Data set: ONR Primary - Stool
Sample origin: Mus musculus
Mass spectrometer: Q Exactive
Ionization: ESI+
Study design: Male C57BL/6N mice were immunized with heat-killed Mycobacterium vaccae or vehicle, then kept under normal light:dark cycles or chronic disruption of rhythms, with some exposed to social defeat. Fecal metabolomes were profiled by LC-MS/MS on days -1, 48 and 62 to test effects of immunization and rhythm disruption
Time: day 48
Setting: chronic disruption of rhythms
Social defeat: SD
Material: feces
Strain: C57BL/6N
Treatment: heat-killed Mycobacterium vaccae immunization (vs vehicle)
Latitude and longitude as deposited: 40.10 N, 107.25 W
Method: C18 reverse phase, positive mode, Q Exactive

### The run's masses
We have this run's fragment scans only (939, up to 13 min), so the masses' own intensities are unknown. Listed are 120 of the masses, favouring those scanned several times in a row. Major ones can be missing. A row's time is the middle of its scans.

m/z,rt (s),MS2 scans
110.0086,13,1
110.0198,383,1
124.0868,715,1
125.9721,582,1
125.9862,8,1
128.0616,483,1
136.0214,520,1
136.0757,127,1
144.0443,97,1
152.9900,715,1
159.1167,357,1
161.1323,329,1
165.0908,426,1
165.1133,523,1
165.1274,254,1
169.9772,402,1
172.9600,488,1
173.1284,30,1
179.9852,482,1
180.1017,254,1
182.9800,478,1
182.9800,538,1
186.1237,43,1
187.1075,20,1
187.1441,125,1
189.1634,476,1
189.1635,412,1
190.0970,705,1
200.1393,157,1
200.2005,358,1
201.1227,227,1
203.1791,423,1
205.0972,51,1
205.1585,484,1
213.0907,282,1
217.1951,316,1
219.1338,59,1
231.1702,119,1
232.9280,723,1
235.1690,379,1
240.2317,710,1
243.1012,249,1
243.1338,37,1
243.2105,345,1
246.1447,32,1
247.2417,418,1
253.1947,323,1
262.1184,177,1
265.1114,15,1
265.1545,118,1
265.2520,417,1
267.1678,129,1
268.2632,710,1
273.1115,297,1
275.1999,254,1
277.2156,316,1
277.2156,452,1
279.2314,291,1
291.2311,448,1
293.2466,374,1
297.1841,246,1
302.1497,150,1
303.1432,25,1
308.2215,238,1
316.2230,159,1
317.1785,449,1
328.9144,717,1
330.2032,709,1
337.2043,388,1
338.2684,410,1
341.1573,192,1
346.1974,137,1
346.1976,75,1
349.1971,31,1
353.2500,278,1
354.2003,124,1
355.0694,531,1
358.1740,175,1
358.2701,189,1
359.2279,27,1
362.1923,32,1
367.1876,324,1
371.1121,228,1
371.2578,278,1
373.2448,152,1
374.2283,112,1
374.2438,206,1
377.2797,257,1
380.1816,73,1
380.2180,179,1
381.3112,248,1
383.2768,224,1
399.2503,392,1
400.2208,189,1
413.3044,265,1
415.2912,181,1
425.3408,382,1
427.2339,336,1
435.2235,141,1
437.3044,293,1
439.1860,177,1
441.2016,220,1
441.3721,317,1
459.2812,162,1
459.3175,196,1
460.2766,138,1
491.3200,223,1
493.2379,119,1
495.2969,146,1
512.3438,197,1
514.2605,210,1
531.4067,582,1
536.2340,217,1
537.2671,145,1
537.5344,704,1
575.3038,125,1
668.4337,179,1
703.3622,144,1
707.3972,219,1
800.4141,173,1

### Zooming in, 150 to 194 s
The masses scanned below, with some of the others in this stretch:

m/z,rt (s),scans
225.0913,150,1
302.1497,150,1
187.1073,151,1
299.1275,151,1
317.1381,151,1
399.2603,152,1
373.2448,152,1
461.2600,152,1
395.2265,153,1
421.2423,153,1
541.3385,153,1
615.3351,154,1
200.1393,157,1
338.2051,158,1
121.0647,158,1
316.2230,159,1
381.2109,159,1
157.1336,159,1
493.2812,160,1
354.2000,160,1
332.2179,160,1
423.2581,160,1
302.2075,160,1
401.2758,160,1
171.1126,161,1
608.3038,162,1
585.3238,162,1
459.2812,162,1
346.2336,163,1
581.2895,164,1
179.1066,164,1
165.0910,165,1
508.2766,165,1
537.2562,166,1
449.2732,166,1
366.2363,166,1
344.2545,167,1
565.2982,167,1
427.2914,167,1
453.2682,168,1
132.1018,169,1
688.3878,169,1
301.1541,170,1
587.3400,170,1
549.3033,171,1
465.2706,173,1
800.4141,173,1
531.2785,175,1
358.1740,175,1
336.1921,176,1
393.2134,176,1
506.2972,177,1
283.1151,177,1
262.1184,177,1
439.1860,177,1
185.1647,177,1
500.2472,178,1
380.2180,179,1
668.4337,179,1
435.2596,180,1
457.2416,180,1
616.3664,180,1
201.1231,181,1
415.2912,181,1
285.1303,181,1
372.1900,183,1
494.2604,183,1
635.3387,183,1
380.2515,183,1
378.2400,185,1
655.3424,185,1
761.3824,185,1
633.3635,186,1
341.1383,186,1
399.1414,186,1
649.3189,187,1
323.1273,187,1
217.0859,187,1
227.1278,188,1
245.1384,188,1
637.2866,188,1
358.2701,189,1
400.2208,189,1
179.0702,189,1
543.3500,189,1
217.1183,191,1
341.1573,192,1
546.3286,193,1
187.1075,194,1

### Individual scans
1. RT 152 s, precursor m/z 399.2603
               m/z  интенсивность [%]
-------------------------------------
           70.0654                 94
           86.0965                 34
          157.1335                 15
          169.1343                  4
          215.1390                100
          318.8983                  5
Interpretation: Ion C19H35N4O5+, likely [M+H]+ of C19H34N4O5; structure open. Confidence 1.00.
Chance of each structure for C19H34N4O5 [M+H]+: 0.13 CCC(C)C(NC(=O)C(C)N)C(=O)N1CCCC1C(=O)NC(C(=O)O)C(C)C (in silico); 0.87 not listed
Assigned peaks: 215.1390 C10H19N2O3+; 169.1343 C9H17N2O+; 157.1335 C8H17N2O+; 86.0965 C5H12N+; 70.0654 C4H8N+

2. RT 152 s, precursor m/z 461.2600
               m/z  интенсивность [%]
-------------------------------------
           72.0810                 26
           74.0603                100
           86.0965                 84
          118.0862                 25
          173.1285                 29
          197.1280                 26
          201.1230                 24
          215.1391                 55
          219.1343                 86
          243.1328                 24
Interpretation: Ion C20H37N4O8+, likely [M+H]+ of C20H36N4O8; structure open. This scan alone may not settle the call. Confidence 0.80.
Assigned peaks: 219.1343 C9H19N2O4+; 215.1391 C10H19N2O3+; 201.1230 C9H17N2O3+; 197.1280 C10H17N2O2+; 173.1285 C8H17N2O2+; 118.0862 C5H12NO2+; 86.0965 C5H12N+; 74.0603 C3H8NO+; 72.0810 C4H10N+

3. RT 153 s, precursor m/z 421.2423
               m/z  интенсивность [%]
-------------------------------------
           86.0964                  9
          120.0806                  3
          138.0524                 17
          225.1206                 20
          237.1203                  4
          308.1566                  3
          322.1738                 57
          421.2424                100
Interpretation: Comes out with scan 1, and the two masses fit one molecule, C19H34N4O5, as [M+H]+ there and [M+Na]+ here. That would make the ion C19H34N4NaO5+.
Chance of each structure for C19H34N4O5 [M+Na]+: 0.06 CCC(C)C(NC(=O)C(C)N)C(=O)N1CCCC1C(=O)NC(C(=O)O)C(C)C (in silico); 0.05 CCC(C)C(N)C(=O)NC(C)C(=O)N1CCCC1C(=O)NC(C(=O)O)C(C)C (in silico); 0.03 CC(C)CC(N)C(=O)NC(C)C(=O)N1CCCC1C(=O)NC(C(=O)O)C(C)C (in silico); 0.86 not listed
Assigned peaks: 421.2424 precursor; 322.1738 C14H25N3NaO4+ (loss of C5H9NO); 225.1206 C9H18N2NaO3+; 138.0524 C5H9NNaO2+; 120.0806 C8H10N+; 86.0964 C5H12N+

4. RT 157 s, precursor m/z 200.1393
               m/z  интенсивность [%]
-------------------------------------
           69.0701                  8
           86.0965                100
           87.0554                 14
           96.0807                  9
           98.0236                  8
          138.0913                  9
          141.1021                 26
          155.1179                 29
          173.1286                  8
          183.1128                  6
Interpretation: Ion formula C9H18N3O2+; adduct and structure open. Confidence 0.95.
Assigned peaks: 183.1128 C9H15N2O2+ (loss of NH3); 173.1286 C8H17N2O2+ (loss of HCN); 155.1179 C8H15N2O+ (loss of CH3NO); 141.1021 C7H13N2O+ (loss of C2H5NO); 138.0913 C8H12NO+ (loss of CH6N2O); 98.0236 C4H4NO2+; 96.0807 C6H10N+; 87.0554 C3H7N2O+; 86.0965 C5H12N+; 69.0701 C5H9+

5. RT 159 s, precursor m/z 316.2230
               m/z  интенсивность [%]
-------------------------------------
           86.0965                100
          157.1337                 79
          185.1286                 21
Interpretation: Ion C15H30N3O4+, likely [M+H]+ of C15H29N3O4; structure open. Confidence 0.99.
Chance of each structure for C15H29N3O4 [M+H]+: 0.08 Ala-Ile-Ile, CCC(C)C(NC(=O)C(NC(=O)C(C)N)C(C)CC)C(=O)O; 0.06 Ala-Ile-Leu, CCC(C)C(NC(=O)C(C)N)C(=O)NC(CC(C)C)C(=O)O; 0.05 Ala-Leu-Ile, CCC(C)C(NC(=O)C(CC(C)C)NC(=O)C(C)N)C(=O)O; 0.03 Ala-Leu-Leu, CC(C)CC(NC(=O)C(CC(C)C)NC(=O)C(C)N)C(=O)O; 0.78 not listed
Assigned peaks: 185.1286 C9H17N2O2+; 157.1337 C8H17N2O+; 86.0965 C5H12N+

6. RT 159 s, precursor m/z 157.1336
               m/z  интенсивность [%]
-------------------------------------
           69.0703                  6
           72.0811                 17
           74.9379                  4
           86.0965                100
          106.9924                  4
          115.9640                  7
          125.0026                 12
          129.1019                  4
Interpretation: Ion formula C8H17N2O+; adduct and structure open. Confidence 0.99.
Assigned peaks: 129.1019 C6H13N2O+ (loss of C2H4); 86.0965 C5H12N+ (loss of C3H5NO); 72.0811 C4H10N+ (loss of C4H7NO); 69.0703 C5H9+ (loss of C3H8N2O)

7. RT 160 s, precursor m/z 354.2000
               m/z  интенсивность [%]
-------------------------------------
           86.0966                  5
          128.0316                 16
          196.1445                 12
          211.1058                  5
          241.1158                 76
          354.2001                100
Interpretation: Ion C15H29N3NaO5+, likely [M+Na]+ of C15H29N3O5; structure open. Confidence 0.93.
Chance of each structure for C15H29N3O5 [M+Na]+: 0.12 Ile-Ser-Ile, CCC(C)C(N)C(=O)NC(CO)C(=O)NC(C(=O)O)C(C)CC; 0.88 not listed
Assigned peaks: 354.2001 precursor; 241.1158 C9H18N2NaO4+; 211.1058 C8H16N2NaO3+; 196.1445 C10H18N3O+; 128.0316 C3H7NNaO3+; 86.0966 C5H12N+

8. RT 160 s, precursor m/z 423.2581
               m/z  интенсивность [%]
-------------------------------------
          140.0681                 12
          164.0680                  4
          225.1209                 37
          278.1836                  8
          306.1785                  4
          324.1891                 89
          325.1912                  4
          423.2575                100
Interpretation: Ion C19H36N4NaO5+, likely [M+Na]+ of C19H36N4O5; structure open. Confidence 0.99.
Assigned peaks: 423.2575 precursor; 324.1891 C14H27N3NaO4+ (loss of C5H9NO); 306.1785 C14H25N3NaO3+; 278.1836 C13H25N3NaO2+; 225.1209 C9H18N2NaO3+; 164.0680 C7H11NNaO2+; 140.0681 C5H11NNaO2+

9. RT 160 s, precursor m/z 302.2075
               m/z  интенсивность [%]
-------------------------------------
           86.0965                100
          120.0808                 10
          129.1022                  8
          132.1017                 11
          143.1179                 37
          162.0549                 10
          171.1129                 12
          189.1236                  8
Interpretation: Ion C14H28N3O4+, likely [M+H]+ of C14H27N3O4; structure open. Confidence 0.99.
Assigned peaks: 189.1236 C8H17N2O3+; 171.1129 C8H15N2O2+; 162.0549 C9H8NO2+; 143.1179 C7H15N2O+; 132.1017 C6H14NO2+; 129.1022 C6H13N2O+; 120.0808 C8H10N+; 86.0965 C5H12N+

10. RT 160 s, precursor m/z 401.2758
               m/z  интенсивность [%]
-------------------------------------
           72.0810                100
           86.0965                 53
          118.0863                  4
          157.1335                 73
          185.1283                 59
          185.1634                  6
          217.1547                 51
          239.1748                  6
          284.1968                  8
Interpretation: Appears at about the same time as scan 8, and together they fit one molecule, C19H36N4O5, as [M+Na]+ there and [M+H]+ here. That would make the ion C19H37N4O5+.
Chance of each structure for C19H36N4O5 [M+H]+: 0.29 CCC(C)C(NC(=O)C(C)N)C(=O)NC(C(=O)NC(C(=O)O)C(C)C)C(C)C; 0.03 CC(C)CC(NC(=O)C(C)N)C(=O)NC(C(=O)NC(C(=O)O)C(C)C)C(C)C (in silico); 0.68 not listed
Assigned peaks: 284.1968 C14H26N3O3+; 239.1748 C13H23N2O2+; 217.1547 C10H21N2O3+; 185.1283 C9H17N2O2+; 157.1335 C8H17N2O+; 118.0863 C5H12NO2+; 86.0965 C5H12N+; 72.0810 C4H10N+

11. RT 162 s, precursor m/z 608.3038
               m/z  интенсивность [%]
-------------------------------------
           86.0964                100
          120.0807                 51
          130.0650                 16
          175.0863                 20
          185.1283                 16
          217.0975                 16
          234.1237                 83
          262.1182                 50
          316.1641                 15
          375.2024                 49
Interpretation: Ion C27H42N7O9+, likely [M+H]+ of C27H41N7O9; structure open. Confidence 0.96. Likely class: Polypeptides.
Assigned peaks: 262.1182 C13H16N3O3+; 234.1237 C12H16N3O2+; 217.0975 C12H13N2O2+; 185.1283 C9H17N2O2+; 175.0863 C10H11N2O+; 130.0650 C9H8N+; 120.0807 C8H10N+; 86.0964 C5H12N+

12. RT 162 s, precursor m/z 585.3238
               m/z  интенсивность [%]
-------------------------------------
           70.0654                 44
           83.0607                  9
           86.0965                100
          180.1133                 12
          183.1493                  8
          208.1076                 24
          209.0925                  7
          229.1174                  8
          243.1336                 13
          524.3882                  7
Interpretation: Ion C26H45N6O9+, likely [M+H]+ of C26H44N6O9; structure open. Confidence 0.92.
Chance of each structure for C26H44N6O9 [M+H]+: 0.15 CC(C)CC(NC(=O)C1CCCN1C(=O)C(N)CCC(N)=O)C(=O)NC(CCC(=O)O)C(=O)NC(C(=O)O)C(C)C (in silico); 0.85 not listed
Assigned peaks: 243.1336 C11H19N2O4+; 229.1174 C10H17N2O4+; 209.0925 C10H13N2O3+; 208.1076 C10H14N3O2+; 183.1493 C10H19N2O+; 180.1133 C9H14N3O+; 86.0965 C5H12N+; 83.0607 C4H7N2+; 70.0654 C4H8N+

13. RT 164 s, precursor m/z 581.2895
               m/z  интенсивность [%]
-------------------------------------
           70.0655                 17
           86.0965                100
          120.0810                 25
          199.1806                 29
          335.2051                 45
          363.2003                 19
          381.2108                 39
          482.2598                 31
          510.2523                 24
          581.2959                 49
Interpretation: Tentative composition C24H42N6NaO9+. This scan alone may not settle the call. Confidence 0.78.
Assigned peaks: 581.2959 precursor; 510.2523 C21H37N5NaO8+ (loss of C3H5NO); 199.1806 C11H23N2O+; 120.0810 C8H10N+; 86.0965 C5H12N+; 70.0655 C4H8N+

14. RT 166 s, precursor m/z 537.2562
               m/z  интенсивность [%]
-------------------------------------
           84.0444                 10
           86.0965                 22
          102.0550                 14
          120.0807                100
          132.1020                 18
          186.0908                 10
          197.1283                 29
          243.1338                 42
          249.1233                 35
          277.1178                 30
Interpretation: Ion C25H37N4O9+, likely [M+H]+ of C25H36N4O9; structure open. Confidence 0.99. Likely class: Polypeptides.
Chance of each structure for C25H36N4O9 [M+H]+: 0.11 CCC(C)C(NC(=O)C(CCC(=O)O)NC(=O)C(CCC(=O)O)NC(=O)C(N)Cc1ccccc1)C(=O)O; 0.05 CC(C)CC(NC(=O)C(CCC(=O)O)NC(=O)C(Cc1ccccc1)NC(=O)C(N)CCC(=O)O)C(=O)O (in silico); 0.03 CCC(C)C(NC(=O)C(CCC(=O)O)NC(=O)C(Cc1ccccc1)NC(=O)C(N)CCC(=O)O)C(=O)O (in silico); 0.03 CC(C)CC(NC(=O)C(CCC(=O)O)NC(=O)C(CCC(=O)O)NC(=O)C(N)Cc1ccccc1)C(=O)O (in silico); 0.78 not listed
Assigned peaks: 277.1178 C14H17N2O4+; 249.1233 C13H17N2O3+; 243.1338 C11H19N2O4+; 197.1283 C10H17N2O2+; 186.0908 C12H12NO+; 132.1020 C6H14NO2+; 120.0807 C8H10N+; 102.0550 C4H8NO2+; 86.0965 C5H12N+; 84.0444 C4H6NO+

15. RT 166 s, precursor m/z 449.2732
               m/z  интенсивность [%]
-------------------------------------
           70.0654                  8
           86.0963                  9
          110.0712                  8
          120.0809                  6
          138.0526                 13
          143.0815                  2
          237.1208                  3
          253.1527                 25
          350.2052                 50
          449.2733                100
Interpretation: Ion C21H38N4NaO5+, likely [M+Na]+ of C21H38N4O5; structure open. Confidence 0.96.
Chance of each structure for C21H38N4O5 [M+Na]+: 0.06 CCC(C)C(NC(=O)C(N)C(C)C)C(=O)N1CCCC1C(=O)NC(C(=O)O)C(C)C (in silico); 0.04 CCC(C)C(N)C(=O)NC(C(=O)N1CCCC1C(=O)NC(C(=O)O)C(C)C)C(C)C (in silico); 0.04 CC(C)CC(NC(=O)C(N)C(C)C)C(=O)N1CCCC1C(=O)NC(C(=O)O)C(C)C; 0.86 not listed
Assigned peaks: 449.2733 precursor; 350.2052 C16H29N3NaO4+ (loss of C5H9NO); 253.1527 C11H22N2NaO3+; 237.1208 C10H18N2NaO3+; 143.0815 C6H11N2O2+; 138.0526 C5H9NNaO2+; 120.0809 C8H10N+; 110.0712 C5H8N3+; 86.0963 C5H12N+; 70.0654 C4H8N+

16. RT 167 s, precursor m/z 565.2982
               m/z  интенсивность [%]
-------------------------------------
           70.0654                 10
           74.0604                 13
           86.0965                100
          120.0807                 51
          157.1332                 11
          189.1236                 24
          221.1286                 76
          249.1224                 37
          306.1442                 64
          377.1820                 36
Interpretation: Ion C26H41N6O8+, likely [M+H]+ of C26H40N6O8; structure open. Confidence 0.92.
Assigned peaks: 377.1820 C18H25N4O5+; 306.1442 C15H20N3O4+; 221.1286 C12H17N2O2+; 189.1236 C8H17N2O3+; 157.1332 C8H17N2O+; 120.0807 C8H10N+; 86.0965 C5H12N+; 74.0604 C3H8NO+; 70.0654 C4H8N+

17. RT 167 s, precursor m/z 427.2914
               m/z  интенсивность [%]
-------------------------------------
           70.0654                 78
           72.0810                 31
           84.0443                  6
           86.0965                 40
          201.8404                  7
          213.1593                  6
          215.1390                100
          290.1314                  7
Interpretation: Comes out with scan 15, and the two masses fit one molecule, C21H38N4O5, as [M+Na]+ there and [M+H]+ here. The ion is then C21H39N4O5+.
Chance of each structure for C21H38N4O5 [M+H]+: 0.15 CC(C)CC(NC(=O)C(N)C(C)C)C(=O)N1CCCC1C(=O)NC(C(=O)O)C(C)C; 0.07 CCC(C)C(NC(=O)C(N)C(C)C)C(=O)N1CCCC1C(=O)NC(C(=O)O)C(C)C (in silico); 0.78 not listed
Assigned peaks: 215.1390 C10H19N2O3+; 213.1593 C11H21N2O2+; 86.0965 C5H12N+; 84.0443 C4H6NO+; 72.0810 C4H10N+; 70.0654 C4H8N+

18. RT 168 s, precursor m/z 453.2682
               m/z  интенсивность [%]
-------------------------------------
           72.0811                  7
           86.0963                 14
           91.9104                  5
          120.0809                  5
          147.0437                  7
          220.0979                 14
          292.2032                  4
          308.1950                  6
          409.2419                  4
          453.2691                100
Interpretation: By mass alone: 120.0809 C8H10N+, 86.0963 C5H12N+, 72.0811 C4H10N+. Possible markers: 120.0809 (phenylalanine immonium), 86.0963 (leucine or isoleucine immonium). Formula: undetermined. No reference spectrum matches.

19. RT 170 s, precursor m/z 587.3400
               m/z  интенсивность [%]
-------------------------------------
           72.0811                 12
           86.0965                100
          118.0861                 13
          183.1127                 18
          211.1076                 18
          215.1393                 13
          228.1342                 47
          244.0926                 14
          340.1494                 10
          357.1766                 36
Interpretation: Ion C26H47N6O9+, likely [M+H]+ of C26H46N6O9; structure open. Confidence 0.99.
Assigned peaks: 357.1766 C15H25N4O6+; 340.1494 C15H22N3O6+; 244.0926 C9H14N3O5+; 228.1342 C10H18N3O3+; 215.1393 C10H19N2O3+; 211.1076 C10H15N2O3+; 183.1127 C9H15N2O2+; 118.0861 C5H12NO2+; 86.0965 C5H12N+; 72.0811 C4H10N+

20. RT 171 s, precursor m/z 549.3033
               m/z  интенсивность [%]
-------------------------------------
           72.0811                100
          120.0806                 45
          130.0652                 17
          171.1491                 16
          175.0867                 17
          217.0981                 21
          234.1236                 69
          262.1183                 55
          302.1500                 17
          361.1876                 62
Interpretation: Ion C26H41N6O7+, likely [M+H]+ of C26H40N6O7; structure open. Confidence 0.98.
Chance of each structure for C26H40N6O7 [M+H]+: 0.20 CC(NC(=O)C(NC(=O)C(NC(=O)C(Cc1ccccc1)NC(=O)C(N)CC(N)=O)C(C)C)C(C)C)C(=O)O (in silico); 0.03 CC(C)CC(NC(=O)C(NC(=O)C(Cc1ccccc1)NC(=O)C(N)CC(N)=O)C(C)C)C(=O)NCC(=O)O (in silico); 0.77 not listed
Assigned peaks: 361.1876 C18H25N4O4+; 302.1500 C16H20N3O3+; 262.1183 C13H16N3O3+; 234.1236 C12H16N3O2+; 217.0981 C12H13N2O2+; 175.0867 C10H11N2O+; 171.1491 C9H19N2O+; 130.0652 C9H8N+; 120.0806 C8H10N+; 72.0811 C4H10N+

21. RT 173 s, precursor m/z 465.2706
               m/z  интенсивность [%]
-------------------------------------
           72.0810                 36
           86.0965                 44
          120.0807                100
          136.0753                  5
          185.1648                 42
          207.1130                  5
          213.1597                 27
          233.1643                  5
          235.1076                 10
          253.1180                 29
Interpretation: Ion formula C23H37N4O6+; adduct and structure open. Confidence 1.00. Likely class: Polypeptides.
Assigned peaks: 253.1180 C12H17N2O4+; 235.1076 C12H15N2O3+; 233.1643 C14H21N2O+; 213.1597 C11H21N2O2+; 207.1130 C11H15N2O2+; 185.1648 C10H21N2O+; 136.0753 C8H10NO+; 120.0807 C8H10N+; 86.0965 C5H12N+; 72.0810 C4H10N+

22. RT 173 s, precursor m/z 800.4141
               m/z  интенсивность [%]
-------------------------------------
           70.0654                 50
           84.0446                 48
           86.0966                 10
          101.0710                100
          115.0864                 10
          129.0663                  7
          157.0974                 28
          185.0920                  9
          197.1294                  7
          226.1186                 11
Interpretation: Tentative composition C34H58N9O13+. Confidence 0.78.
Assigned peaks: 226.1186 C10H16N3O3+; 185.0920 C8H13N2O3+; 157.0974 C7H13N2O2+; 129.0663 C5H9N2O2+; 115.0864 C5H11N2O+; 101.0710 C4H9N2O+; 86.0966 C5H12N+; 84.0446 C4H6NO+; 70.0654 C4H8N+

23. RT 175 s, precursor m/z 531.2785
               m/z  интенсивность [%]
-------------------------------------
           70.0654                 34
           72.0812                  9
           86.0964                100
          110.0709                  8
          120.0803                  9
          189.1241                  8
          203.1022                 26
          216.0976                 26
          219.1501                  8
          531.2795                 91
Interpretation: By mass alone: 120.0803 C8H10N+, 110.0709 C5H8N3+, 86.0964 C5H12N+, 72.0812 C4H10N+, 70.0654 C4H8N+. Possible markers: 86.0964 (leucine or isoleucine immonium), 70.0654 (proline immonium). Formula: undetermined. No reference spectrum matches.

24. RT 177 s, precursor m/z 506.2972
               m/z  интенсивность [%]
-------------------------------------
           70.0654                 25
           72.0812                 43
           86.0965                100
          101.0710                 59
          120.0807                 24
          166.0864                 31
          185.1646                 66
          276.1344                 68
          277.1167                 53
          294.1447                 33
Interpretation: Ion C25H40N5O6+, likely [M+H]+ of C25H39N5O6; structure open. Confidence 0.98.
Chance of each structure for C25H39N5O6 [M+H]+: 0.20 CCC(C)C(N)C(=O)NC(C(=O)NC(CCC(N)=O)C(=O)NC(Cc1ccccc1)C(=O)O)C(C)C (in silico); 0.80 not listed
Assigned peaks: 294.1447 C14H20N3O4+; 277.1167 C12H15N5O3+•; 276.1344 C14H18N3O3+; 185.1646 C10H21N2O+; 166.0864 C9H12NO2+; 120.0807 C8H10N+; 101.0710 C4H9N2O+; 86.0965 C5H12N+; 72.0812 C4H10N+; 70.0654 C4H8N+

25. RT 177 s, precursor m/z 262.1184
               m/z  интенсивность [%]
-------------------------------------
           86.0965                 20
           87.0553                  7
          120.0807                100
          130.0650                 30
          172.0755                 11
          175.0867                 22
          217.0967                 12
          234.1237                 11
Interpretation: Tentative composition C13H16N3O3+. Confidence 0.87.
Assigned peaks: 234.1237 C12H16N3O2+ (loss of CO); 217.0967 C12H13N2O2+ (loss of CH3NO); 175.0867 C10H11N2O+ (loss of C3H5NO2); 172.0755 C11H10NO+ (loss of C2H6N2O2); 130.0650 C9H8N+; 120.0807 C8H10N+; 87.0553 C3H7N2O+; 86.0965 C5H12N+

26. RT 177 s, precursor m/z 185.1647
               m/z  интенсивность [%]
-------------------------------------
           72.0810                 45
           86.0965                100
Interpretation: Ion formula C10H21N2O+; adduct and structure open. Confidence 1.00.
Assigned peaks: 86.0965 C5H12N+ (loss of C5H9NO); 72.0810 C4H10N+

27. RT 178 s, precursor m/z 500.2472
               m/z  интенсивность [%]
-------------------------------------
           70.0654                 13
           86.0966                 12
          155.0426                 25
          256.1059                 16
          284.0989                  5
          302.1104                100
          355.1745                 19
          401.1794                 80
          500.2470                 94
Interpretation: Ion C23H35N5NaO6+, likely [M+Na]+ of C23H35N5O6; structure open. Confidence 0.98.
Chance of each structure for C23H35N5O6 [M+Na]+: 0.17 CC(C)C(NC(=O)C(NC(=O)C(Cc1ccccc1)NC(=O)C(N)CC(N)=O)C(C)C)C(=O)O (in silico); 0.83 not listed
Assigned peaks: 500.2470 precursor; 401.1794 C18H26N4NaO5+ (loss of C5H9NO); 355.1745 C17H24N4NaO3+; 284.0989 C10H14N5O5+; 256.1059 C12H15N3NaO2+; 155.0426 C4H8N2NaO3+; 86.0966 C5H12N+; 70.0654 C4H8N+

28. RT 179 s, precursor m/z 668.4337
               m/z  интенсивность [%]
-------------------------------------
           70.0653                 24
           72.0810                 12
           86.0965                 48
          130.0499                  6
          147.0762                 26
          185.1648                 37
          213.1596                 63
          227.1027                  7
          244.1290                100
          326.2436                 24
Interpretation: Ion formula C32H58N7O8+; adduct and structure open. Confidence 0.93.
Assigned peaks: 326.2436 C17H32N3O3+; 244.1290 C10H18N3O4+; 227.1027 C10H15N2O4+; 213.1596 C11H21N2O2+; 185.1648 C10H21N2O+; 147.0762 C5H11N2O3+; 130.0499 C5H8NO3+; 86.0965 C5H12N+; 72.0810 C4H10N+; 70.0653 C4H8N+

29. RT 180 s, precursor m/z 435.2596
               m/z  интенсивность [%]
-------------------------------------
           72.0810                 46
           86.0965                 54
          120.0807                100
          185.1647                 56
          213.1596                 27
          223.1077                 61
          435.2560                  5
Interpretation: Ion C22H35N4O5+, likely [M+H]+ of C22H34N4O5; structure open. Confidence 0.99. Likely class: Polypeptides.
Chance of each structure for C22H34N4O5 [M+H]+: 0.12 CC(C)CC(NC(=O)C(N)C(C)C)C(=O)NC(Cc1ccccc1)C(=O)NCC(=O)O (in silico); 0.03 CCC(C)C(NC(=O)C(N)C(C)C)C(=O)NC(Cc1ccccc1)C(=O)NCC(=O)O (in silico); 0.85 not listed
Assigned peaks: 435.2560 precursor; 223.1077 C11H15N2O3+; 213.1596 C11H21N2O2+; 185.1647 C10H21N2O+; 120.0807 C8H10N+; 86.0965 C5H12N+; 72.0810 C4H10N+

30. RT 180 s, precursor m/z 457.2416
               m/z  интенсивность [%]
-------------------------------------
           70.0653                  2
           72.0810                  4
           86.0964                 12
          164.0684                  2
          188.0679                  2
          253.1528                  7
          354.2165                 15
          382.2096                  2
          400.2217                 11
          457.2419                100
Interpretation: Appears at about the same time as scan 29, and together they fit one molecule, C22H34N4O5, as [M+H]+ there and [M+Na]+ here. So this ion is probably C22H34N4NaO5+.
Chance of each structure for C22H34N4O5 [M+Na]+: 0.05 CCC(C)C(N)C(=O)NC(C(=O)NC(Cc1ccccc1)C(=O)NCC(=O)O)C(C)C (in silico); 0.04 CC(C)CC(N)C(=O)NC(C(=O)NC(Cc1ccccc1)C(=O)NCC(=O)O)C(C)C (in silico); 0.03 CCC(C)C(NC(=O)C(N)C(C)C)C(=O)NC(Cc1ccccc1)C(=O)NCC(=O)O (in silico); 0.88 not listed
Assigned peaks: 457.2419 precursor; 382.2096 C20H29N3NaO3+ (loss of C2H5NO2); 253.1528 C11H22N2NaO3+; 188.0679 C9H11NNaO2+; 164.0684 C7H11NNaO2+; 86.0964 C5H12N+; 72.0810 C4H10N+; 70.0653 C4H8N+

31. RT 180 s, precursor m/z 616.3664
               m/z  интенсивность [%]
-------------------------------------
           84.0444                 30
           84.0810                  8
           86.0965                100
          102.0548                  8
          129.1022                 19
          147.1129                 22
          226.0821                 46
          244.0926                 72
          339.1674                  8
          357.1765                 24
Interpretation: Ion C27H50N7O9+, likely [M+H]+ of C27H49N7O9; structure open. Confidence 0.99.
Assigned peaks: 357.1765 C15H25N4O6+; 244.0926 C9H14N3O5+; 226.0821 C9H12N3O4+; 147.1129 C6H15N2O2+; 129.1022 C6H13N2O+; 102.0548 C4H8NO2+; 86.0965 C5H12N+; 84.0810 C5H10N+; 84.0444 C4H6NO+

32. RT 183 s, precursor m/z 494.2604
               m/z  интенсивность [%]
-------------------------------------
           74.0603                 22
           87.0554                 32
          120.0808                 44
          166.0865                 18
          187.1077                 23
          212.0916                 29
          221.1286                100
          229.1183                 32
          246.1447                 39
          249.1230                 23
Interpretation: Ion C23H36N5O7+, likely [M+H]+ of C23H35N5O7; structure open. Confidence 1.00. Likely class: Polypeptides.
Assigned peaks: 249.1230 C13H17N2O3+; 246.1447 C10H20N3O4+; 229.1183 C10H17N2O4+; 221.1286 C12H17N2O2+; 212.0916 C10H14NO4+; 187.1077 C8H15N2O3+; 166.0865 C9H12NO2+; 120.0808 C8H10N+; 87.0554 C3H7N2O+; 74.0603 C3H8NO+

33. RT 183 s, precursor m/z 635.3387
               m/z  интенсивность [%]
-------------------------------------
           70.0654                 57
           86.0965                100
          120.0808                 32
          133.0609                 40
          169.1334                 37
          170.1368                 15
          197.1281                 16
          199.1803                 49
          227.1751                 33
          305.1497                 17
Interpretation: Ion C30H47N6O9+, likely [M+H]+ of C30H46N6O9; structure open. Confidence 0.87.
Assigned peaks: 227.1751 C12H23N2O2+; 199.1803 C11H23N2O+; 197.1281 C10H17N2O2+; 169.1334 C9H17N2O+; 133.0609 C4H9N2O3+; 120.0808 C8H10N+; 86.0965 C5H12N+; 70.0654 C4H8N+

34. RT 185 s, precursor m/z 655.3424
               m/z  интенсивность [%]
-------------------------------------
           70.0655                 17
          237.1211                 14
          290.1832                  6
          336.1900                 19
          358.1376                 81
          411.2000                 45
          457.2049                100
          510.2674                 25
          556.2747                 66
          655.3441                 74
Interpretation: Ion C31H48N6NaO8+, likely [M+Na]+ of C31H48N6O8; structure open. Confidence 0.95. Likely class: Polypeptides.
Assigned peaks: 655.3441 precursor; 510.2674 C25H37N5NaO5+; 358.1376 C16H21N3NaO5+; 336.1900 C15H27N3NaO4+; 237.1211 C10H18N2NaO3+; 70.0655 C4H8N+

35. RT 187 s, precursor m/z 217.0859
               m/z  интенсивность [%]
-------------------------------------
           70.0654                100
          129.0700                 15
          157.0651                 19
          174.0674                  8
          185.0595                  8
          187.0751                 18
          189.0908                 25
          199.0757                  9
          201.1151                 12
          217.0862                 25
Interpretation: Neutral losses: CO to 189.0908, CH2O to 187.0751, C2H4O2 to 157.0651. By mass alone: 129.0700 C10H9+, 70.0654 C4H8N+. Possible markers: 70.0654 (proline immonium). Formula: undetermined. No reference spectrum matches.

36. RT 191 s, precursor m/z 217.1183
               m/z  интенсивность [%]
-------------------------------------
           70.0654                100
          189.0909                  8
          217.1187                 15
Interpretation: By mass alone: 70.0654 C4H8N+. Possible markers: 70.0654 (proline immonium). Formula candidates: C9H17N2O4+, score 0.38. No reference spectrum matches.

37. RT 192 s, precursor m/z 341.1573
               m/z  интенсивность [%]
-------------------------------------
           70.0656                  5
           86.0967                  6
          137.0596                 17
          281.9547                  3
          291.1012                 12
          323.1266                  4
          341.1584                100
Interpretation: By mass alone: 86.0967 C5H12N+, 70.0656 C4H8N+. Possible markers: 86.0967 (leucine or isoleucine immonium), 70.0656 (proline immonium). Formula: undetermined. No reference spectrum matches.

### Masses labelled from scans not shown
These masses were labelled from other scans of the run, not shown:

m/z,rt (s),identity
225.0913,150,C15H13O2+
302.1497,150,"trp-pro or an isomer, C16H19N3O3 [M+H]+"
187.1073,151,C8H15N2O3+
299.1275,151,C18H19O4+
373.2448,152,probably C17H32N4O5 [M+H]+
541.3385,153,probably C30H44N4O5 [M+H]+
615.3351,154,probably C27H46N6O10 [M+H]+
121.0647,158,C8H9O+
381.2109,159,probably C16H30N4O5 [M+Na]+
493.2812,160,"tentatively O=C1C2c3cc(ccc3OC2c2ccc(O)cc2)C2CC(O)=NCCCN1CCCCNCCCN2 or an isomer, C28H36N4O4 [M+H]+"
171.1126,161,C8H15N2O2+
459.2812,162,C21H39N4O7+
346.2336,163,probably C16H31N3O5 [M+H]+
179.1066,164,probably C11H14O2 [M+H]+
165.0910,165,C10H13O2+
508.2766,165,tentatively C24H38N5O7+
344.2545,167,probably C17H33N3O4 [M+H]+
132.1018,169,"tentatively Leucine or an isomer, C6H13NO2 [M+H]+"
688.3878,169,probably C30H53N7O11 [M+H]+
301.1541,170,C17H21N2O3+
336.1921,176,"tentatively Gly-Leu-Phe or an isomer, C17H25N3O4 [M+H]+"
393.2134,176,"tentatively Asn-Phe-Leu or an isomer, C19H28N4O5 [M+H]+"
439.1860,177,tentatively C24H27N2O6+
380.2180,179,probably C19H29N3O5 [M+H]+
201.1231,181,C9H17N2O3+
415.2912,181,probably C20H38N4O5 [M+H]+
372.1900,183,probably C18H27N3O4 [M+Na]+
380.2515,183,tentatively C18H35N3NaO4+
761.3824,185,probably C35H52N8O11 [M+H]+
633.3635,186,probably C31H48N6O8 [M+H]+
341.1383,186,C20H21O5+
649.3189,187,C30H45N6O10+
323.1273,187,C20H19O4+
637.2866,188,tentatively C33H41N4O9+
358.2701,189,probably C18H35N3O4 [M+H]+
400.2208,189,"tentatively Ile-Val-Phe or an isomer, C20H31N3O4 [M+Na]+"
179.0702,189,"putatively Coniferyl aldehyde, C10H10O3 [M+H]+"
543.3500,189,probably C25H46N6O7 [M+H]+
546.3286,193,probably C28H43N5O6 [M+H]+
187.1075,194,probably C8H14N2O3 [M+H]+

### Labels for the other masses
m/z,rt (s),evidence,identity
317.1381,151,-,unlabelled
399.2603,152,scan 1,probably C19H34N4O5 [M+H]+
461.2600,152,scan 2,probably C20H36N4O8 [M+H]+
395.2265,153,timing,probably [M+Na]+ of the molecule that gives 373.2448 (C17H32N4O5)
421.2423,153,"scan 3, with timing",probably [M+Na]+ of the molecule that gives 399.2603 (C19H34N4O5)
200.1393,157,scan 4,C9H18N3O2+
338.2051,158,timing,probably [M+Na]+ of the molecule that gives 316.2230 (C15H29N3O4)
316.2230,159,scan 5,probably C15H29N3O4 [M+H]+
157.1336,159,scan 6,C8H17N2O+
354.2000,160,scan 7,probably C15H29N3O5 [M+Na]+
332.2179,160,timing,probably [M+H]+ of the molecule that gives 354.2000 (C15H29N3O5)
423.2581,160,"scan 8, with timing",probably [M+Na]+ of the molecule that gives 401.2758 (C19H36N4O5)
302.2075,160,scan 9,probably C14H27N3O4 [M+H]+
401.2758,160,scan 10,probably C19H36N4O5 [M+H]+
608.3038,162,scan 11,probably C27H41N7O9 [M+H]+
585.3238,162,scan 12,probably C26H44N6O9 [M+H]+
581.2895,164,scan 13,tentatively C24H42N6NaO9+
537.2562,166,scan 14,probably C25H36N4O9 [M+H]+
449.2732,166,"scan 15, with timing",probably [M+Na]+ of the molecule that gives 427.2914 (C21H38N4O5)
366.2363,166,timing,probably [M+Na]+ of the molecule that gives 344.2545 (C17H33N3O4)
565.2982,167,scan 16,probably C26H40N6O8 [M+H]+
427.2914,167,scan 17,probably C21H38N4O5 [M+H]+
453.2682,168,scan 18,unlabelled
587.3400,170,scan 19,probably C26H46N6O9 [M+H]+
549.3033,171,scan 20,probably C26H40N6O7 [M+H]+
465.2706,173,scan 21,C23H37N4O6+
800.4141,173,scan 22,tentatively C34H58N9O13+
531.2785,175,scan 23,unlabelled
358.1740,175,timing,probably [M+Na]+ of the molecule that gives 336.1921 (tentatively Gly-Leu-Phe or an isomer)
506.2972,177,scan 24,probably C25H39N5O6 [M+H]+
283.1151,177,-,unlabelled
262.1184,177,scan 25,tentatively C13H16N3O3+
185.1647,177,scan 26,C10H21N2O+
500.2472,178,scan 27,probably C23H35N5O6 [M+Na]+
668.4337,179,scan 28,C32H58N7O8+
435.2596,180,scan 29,probably C22H34N4O5 [M+H]+
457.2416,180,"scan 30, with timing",probably [M+Na]+ of the molecule that gives 435.2596 (C22H34N4O5)
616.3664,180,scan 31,probably C27H49N7O9 [M+H]+
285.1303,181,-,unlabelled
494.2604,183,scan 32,probably C23H35N5O7 [M+H]+
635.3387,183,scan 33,probably C30H46N6O9 [M+H]+
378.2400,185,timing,probably [M+H]+ of the molecule that gives 400.2208 (tentatively Ile-Val-Phe or an isomer)
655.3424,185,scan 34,probably C31H48N6O8 [M+Na]+
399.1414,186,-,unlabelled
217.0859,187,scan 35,unlabelled
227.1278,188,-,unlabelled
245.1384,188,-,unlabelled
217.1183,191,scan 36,unlabelled
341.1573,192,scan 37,unlabelled

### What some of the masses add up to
- At 152 s, 2 masses probably come from one molecule, C19H34N4O5: 399.2603 [M+H]+ and 421.2423 [M+Na]+.
- At 152 s, 2 masses probably come from one molecule, C17H32N4O5: 373.2448 [M+H]+ and 395.2265 [M+Na]+.
- At 159 s, 2 masses probably come from one molecule, C15H29N3O4: 316.2230 [M+H]+ and 338.2051 [M+Na]+.
- At 160 s, 2 masses probably come from one molecule, C15H29N3O5: 354.2000 [M+Na]+ and 332.2179 [M+H]+.
- At 160 s, 2 masses probably come from one molecule, C19H36N4O5: 401.2758 [M+H]+ and 423.2581 [M+Na]+.
- At 167 s, 2 masses probably come from one molecule, C17H33N3O4: 344.2545 [M+H]+ and 366.2363 [M+Na]+.
- At 167 s, 2 masses probably come from one molecule, C21H38N4O5: 427.2914 [M+H]+ and 449.2732 [M+Na]+.
- At 176 s, 2 masses probably come from one molecule, tentatively Gly-Leu-Phe or an isomer (C17H25N3O4): 336.1921 [M+H]+ and 358.1740 [M+Na]+.
- At 180 s, 2 masses probably come from one molecule, C22H34N4O5: 435.2596 [M+H]+ and 457.2416 [M+Na]+.
- At 189 s, 2 masses probably come from one molecule, tentatively Ile-Val-Phe or an isomer (C20H31N3O4): 400.2208 [M+Na]+ and 378.2400 [M+H]+.